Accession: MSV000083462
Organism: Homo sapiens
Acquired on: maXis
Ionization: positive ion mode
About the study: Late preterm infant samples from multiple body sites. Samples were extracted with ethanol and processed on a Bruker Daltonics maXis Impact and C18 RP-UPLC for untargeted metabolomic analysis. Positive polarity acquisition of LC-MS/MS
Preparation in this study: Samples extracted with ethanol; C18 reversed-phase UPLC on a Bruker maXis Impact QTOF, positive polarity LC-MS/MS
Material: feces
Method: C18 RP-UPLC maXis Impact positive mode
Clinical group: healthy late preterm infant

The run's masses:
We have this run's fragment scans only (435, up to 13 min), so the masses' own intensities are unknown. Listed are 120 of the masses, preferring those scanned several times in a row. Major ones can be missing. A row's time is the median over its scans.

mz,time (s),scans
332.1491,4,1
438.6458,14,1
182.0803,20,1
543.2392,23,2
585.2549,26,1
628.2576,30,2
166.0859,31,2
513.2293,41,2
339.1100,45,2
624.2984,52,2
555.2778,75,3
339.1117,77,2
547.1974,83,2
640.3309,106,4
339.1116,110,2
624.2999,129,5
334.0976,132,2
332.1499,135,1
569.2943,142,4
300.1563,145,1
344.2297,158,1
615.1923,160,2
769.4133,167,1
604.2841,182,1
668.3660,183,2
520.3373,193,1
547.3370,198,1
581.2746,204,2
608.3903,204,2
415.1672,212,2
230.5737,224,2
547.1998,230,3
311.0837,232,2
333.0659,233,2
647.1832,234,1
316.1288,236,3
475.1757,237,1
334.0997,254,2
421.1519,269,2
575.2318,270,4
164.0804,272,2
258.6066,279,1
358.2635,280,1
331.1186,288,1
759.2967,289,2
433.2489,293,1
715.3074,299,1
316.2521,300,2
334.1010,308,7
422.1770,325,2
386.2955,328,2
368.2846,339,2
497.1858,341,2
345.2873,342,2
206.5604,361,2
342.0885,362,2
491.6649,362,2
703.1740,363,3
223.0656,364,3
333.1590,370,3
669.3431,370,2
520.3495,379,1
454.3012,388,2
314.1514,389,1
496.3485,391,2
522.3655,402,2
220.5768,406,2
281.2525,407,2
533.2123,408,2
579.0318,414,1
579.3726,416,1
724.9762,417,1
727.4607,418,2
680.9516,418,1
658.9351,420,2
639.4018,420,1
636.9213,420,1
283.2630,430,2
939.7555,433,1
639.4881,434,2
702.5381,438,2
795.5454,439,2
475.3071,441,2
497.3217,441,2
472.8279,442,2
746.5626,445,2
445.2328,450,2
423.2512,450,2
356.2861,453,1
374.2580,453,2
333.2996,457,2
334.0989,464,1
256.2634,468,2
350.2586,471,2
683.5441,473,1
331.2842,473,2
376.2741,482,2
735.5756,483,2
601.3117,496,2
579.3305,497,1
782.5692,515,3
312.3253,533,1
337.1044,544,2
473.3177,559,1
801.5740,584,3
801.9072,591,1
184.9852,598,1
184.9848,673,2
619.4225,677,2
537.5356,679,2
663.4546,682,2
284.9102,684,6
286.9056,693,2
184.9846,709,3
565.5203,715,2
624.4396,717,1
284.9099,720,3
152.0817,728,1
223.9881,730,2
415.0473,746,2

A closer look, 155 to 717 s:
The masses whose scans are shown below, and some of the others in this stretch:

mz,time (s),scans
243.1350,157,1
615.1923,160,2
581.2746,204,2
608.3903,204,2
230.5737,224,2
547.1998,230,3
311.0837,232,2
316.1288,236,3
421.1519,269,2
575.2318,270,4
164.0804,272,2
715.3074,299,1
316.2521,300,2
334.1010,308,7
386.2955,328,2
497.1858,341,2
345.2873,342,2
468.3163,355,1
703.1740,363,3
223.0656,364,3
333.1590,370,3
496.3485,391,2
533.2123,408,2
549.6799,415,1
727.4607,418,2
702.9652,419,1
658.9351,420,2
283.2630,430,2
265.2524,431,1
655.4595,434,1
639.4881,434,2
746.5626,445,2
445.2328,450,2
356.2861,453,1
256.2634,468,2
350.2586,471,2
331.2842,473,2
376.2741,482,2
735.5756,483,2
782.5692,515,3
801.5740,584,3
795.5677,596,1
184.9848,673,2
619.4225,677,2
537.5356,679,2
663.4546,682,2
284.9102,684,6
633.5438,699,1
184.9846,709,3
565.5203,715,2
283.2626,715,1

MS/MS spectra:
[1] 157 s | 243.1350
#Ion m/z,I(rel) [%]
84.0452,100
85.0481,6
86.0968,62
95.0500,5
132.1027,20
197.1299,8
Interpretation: The ion is C11H19N2O4+. Estimated probability 1.00. Class: Carboxylic acids and derivatives.
Peak formulas, by exact mass: 84.0452: C4H6NO+ | 86.0968: C5H12N+ | 95.0500: C6H7O+ | 132.1027: C6H14NO2+ | 197.1299: C10H17N2O2+ (CH2O2 lost)

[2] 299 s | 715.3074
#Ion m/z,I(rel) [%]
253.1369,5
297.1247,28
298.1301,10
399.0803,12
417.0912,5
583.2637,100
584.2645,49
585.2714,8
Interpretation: Likely formula C38H42N4O10 ([M+H]+, ion C38H43N4O10+). Estimated probability 0.95. Class: Tetrapyrroles and derivatives.
Peak formulas, by exact mass: 417.0912: C19H17N2O9+

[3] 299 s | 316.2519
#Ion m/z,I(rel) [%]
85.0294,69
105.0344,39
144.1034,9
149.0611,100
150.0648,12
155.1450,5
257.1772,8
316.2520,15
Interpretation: The ion is C17H34NO4+. Estimated probability 1.00.
Peak formulas, by exact mass: 85.0294: C4H5O2+ | 105.0344: C7H5O+ | 144.1034: C7H14NO2+ | 149.0611: C9H9O2+ | 155.1450: C10H19O+ | 257.1772: C14H25O4+ (C3H9N lost) | 316.2520: precursor

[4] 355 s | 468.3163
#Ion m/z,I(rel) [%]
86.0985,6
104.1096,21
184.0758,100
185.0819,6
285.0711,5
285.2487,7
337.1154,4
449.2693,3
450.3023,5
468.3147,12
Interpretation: Ranked ion formulas (unconfirmed): C22H46NO9+, score 0.49; C26H46NO4S+, score 0.30; C29H42NO4+, score 0.20.

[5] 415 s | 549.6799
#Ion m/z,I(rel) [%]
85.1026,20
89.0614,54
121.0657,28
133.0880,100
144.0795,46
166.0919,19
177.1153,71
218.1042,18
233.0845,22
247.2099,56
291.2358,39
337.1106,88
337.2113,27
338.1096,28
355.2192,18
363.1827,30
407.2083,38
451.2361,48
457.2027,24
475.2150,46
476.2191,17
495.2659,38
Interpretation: Low-mass fragments fit 89.0614 C4H9O2+, 85.1026 C6H13+.

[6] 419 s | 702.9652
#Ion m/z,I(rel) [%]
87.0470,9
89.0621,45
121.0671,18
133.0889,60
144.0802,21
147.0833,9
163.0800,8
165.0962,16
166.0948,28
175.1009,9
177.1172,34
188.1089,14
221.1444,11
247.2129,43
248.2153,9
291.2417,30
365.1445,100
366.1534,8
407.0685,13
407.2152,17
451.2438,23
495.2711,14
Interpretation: C19H22BrFKN2O18+ fits the precursor's mass; [M+K]+ of C19H22BrFN2O18. Structure not assigned.
Peak formulas, by exact mass: 121.0671: C5H10FO2+ | 144.0802: C10H10N+ | 147.0833: C7H12FO2+

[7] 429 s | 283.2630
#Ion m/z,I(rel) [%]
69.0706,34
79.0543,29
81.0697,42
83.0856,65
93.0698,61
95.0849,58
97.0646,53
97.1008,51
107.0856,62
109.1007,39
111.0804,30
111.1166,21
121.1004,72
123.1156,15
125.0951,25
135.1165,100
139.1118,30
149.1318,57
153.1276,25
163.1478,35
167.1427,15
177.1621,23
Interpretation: The ion is C18H35O2+. Estimated probability 1.00. Class: Fatty Acyls.
Peak formulas, by exact mass: 69.0706: C5H9+ | 79.0543: C6H7+ | 81.0697: C6H9+ | 83.0856: C6H11+ | 93.0698: C7H9+ | 95.0849: C7H11+ | 97.0646: C6H9O+ | 97.1008: C7H13+ | 107.0856: C8H11+ | 109.1007: C8H13+ | 111.0804: C7H11O+ | 111.1166: C8H15+ | 121.1004: C9H13+ | 123.1156: C9H15+ | 125.0951: C8H13O+ | 135.1165: C10H15+ | 139.1118: C9H15O+ | 149.1318: C11H17+ | 153.1276: C10H17O+ | 167.1427: C11H19O+

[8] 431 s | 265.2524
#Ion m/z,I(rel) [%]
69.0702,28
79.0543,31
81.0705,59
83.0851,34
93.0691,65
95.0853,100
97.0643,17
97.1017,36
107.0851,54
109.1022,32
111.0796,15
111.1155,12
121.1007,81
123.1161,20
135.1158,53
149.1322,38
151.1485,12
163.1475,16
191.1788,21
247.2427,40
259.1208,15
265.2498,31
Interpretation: The ion is C18H33O+. Estimated probability 1.00.
Peak formulas, by exact mass: 69.0702: C5H9+ | 79.0543: C6H7+ | 81.0705: C6H9+ | 83.0851: C6H11+ | 93.0691: C7H9+ | 95.0853: C7H11+ | 97.0643: C6H9O+ | 97.1017: C7H13+ | 107.0851: C8H11+ | 109.1022: C8H13+ | 111.0796: C7H11O+ | 111.1155: C8H15+ | 121.1007: C9H13+ | 123.1161: C9H15+ | 135.1158: C10H15+ | 149.1322: C11H17+ | 151.1485: C11H19+ | 163.1475: C12H19+ | 191.1788: C14H23+ (C4H10O lost) | 247.2427: C18H31+ (H2O lost)

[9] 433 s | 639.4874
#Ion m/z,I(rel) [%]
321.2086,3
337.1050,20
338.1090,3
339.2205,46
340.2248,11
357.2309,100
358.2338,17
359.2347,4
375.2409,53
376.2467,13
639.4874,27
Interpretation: Ranked ion formulas (unconfirmed): C37H67O8+, score 0.21.

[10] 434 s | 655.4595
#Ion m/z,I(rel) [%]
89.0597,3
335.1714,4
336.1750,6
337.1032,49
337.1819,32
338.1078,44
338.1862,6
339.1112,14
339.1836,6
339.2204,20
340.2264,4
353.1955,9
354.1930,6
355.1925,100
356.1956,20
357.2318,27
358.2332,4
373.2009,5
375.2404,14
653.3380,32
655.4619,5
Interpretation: Ranked ion formulas (unconfirmed): C41H59N4O3+, score 0.08.

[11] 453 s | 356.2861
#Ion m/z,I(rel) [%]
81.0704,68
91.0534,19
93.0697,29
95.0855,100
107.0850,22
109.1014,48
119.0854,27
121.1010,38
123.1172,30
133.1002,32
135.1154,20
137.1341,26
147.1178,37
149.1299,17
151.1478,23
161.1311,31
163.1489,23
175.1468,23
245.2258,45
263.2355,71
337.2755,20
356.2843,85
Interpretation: Low-mass fragments fit 137.1341 C10H17+.

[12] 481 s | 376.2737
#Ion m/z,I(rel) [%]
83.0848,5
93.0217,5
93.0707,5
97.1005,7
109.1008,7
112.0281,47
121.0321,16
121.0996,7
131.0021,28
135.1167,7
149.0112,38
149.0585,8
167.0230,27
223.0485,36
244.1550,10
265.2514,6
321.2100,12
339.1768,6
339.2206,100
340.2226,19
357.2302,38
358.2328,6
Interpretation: Low-mass fragments fit 97.1005 C7H13+, 83.0848 C6H11+.

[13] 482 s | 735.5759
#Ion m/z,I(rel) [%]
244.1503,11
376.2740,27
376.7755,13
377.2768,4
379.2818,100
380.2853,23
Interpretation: Best ion formula, uncertain: C42H80NaO8+. This scan alone may not settle the call. Estimated probability 0.74.

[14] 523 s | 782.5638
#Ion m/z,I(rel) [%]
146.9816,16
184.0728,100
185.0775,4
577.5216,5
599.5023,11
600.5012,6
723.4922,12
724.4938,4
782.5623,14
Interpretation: The ion is C42H82NNaO8P+. Estimated probability 0.97. Class: Glycerophospholipids.
Peak formulas, by exact mass: 146.9816: C2H5NaO4P+ | 600.5012: C36H67NNaO4+ | 723.4922: C39H73NaO8P+ (C3H9N lost) | 782.5623: precursor

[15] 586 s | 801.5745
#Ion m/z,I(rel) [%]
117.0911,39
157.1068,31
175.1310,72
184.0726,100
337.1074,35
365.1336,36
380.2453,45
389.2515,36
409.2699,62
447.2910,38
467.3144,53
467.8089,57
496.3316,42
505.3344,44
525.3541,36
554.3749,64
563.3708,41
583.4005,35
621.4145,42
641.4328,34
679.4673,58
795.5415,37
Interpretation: Best ion formula, uncertain: C43H82N2O9P+.
Peak formulas, by exact mass: 117.0911: C6H13O2+ | 184.0726: C5H15NO4P+ | 380.2453: C21H34NO5+ | 563.3708: C29H56O8P+ | 621.4145: C32H62O9P+ | 679.4673: C34H68N2O9P+

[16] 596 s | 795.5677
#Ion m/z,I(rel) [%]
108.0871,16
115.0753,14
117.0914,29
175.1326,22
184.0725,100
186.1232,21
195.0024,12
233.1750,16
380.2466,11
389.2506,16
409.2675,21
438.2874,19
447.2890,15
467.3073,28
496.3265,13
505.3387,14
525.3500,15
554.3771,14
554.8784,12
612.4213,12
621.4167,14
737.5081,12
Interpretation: Best ion formula, uncertain: C44H80N2O8P+. Estimated probability 0.60.
Peak formulas, by exact mass: 115.0753: C6H11O2+ | 117.0914: C6H13O2+ | 175.1326: C9H19O3+ | 184.0725: C5H15NO4P+ | 233.1750: C12H25O4+ | 505.3387: C25H50N2O6P+ | 554.3771: C27H57NO8P+ | 737.5081: C42H74O8P+ (C2H6N2 lost)

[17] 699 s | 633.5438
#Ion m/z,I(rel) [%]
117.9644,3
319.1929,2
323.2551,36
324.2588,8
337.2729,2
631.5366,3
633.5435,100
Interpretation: Best ion formula, uncertain: C40H73O5+. This scan alone may not settle the call. Estimated probability 0.74.
Peak formulas, by exact mass: 319.1929: C19H27O4+ | 323.2551: C20H35O3+ | 337.2729: C21H37O3+ | 633.5435: precursor

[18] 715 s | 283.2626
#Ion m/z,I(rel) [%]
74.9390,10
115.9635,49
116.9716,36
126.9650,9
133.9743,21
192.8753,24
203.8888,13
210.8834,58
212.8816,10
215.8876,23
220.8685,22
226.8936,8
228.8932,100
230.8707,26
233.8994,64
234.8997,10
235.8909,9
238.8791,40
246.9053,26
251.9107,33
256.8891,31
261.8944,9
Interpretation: Reads as inorganic or metal-containing ion. Estimated probability 0.80.

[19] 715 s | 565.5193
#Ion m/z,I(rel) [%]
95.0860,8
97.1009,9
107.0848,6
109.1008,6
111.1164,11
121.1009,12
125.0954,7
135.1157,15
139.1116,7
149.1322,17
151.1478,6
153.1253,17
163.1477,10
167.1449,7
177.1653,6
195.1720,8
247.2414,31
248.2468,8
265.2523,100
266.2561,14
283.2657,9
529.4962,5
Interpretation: The ion is C36H69O4+. Estimated probability 1.00.
Peak formulas, by exact mass: 95.0860: C7H11+ | 97.1009: C7H13+ | 107.0848: C8H11+ | 109.1008: C8H13+ | 111.1164: C8H15+ | 121.1009: C9H13+ | 125.0954: C8H13O+ | 135.1157: C10H15+ | 139.1116: C9H15O+ | 149.1322: C11H17+ | 151.1478: C11H19+ | 163.1477: C12H19+ | 167.1449: C11H19O+ | 177.1653: C13H21+ | 247.2414: C18H31+ | 265.2523: C18H33O+ | 283.2657: C18H35O2+ | 529.4962: C36H65O2+ (2 H2O lost)

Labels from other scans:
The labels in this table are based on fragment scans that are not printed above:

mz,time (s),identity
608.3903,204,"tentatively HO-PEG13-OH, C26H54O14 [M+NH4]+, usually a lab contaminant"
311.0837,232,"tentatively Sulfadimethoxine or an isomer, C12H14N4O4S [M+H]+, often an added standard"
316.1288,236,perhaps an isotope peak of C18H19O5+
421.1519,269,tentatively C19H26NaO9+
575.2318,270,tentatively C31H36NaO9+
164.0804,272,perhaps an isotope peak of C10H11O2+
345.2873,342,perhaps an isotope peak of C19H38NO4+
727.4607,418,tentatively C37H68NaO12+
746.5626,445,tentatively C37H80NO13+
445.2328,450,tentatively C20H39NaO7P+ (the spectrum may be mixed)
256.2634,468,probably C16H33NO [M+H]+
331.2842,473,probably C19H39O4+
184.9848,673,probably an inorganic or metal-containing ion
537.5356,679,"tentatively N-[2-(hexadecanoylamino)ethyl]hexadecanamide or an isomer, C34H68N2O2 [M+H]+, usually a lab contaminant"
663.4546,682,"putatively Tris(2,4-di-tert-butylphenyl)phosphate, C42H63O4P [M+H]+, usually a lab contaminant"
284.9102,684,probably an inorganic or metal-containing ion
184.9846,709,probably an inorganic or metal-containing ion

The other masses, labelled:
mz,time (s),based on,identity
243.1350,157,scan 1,C11H19N2O4+
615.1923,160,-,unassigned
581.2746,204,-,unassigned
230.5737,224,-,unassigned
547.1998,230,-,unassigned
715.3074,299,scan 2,probably C38H42N4O10 [M+H]+
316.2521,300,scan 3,C17H34NO4+
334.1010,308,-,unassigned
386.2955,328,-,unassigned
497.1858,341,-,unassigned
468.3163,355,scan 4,unassigned
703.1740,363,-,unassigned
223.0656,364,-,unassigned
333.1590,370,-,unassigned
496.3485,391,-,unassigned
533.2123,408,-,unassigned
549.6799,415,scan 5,unassigned
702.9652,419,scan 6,probably C19H22BrFN2O18 [M+K]+
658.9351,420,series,"probably an ethoxylated polymer, in a series 44.026 Da apart in neutral mass"
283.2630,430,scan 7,C18H35O2+
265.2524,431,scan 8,C18H33O+
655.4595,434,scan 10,unassigned
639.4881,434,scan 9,unassigned
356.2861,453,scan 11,unassigned
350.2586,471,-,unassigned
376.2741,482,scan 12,unassigned
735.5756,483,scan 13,tentatively C42H80NaO8+
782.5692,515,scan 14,C42H82NNaO8P+
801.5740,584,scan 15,tentatively C43H82N2O9P+
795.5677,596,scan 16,tentatively C44H80N2O8P+
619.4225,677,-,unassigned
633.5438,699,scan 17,tentatively C40H73O5+
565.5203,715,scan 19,C36H69O4+
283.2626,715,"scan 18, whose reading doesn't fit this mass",unassigned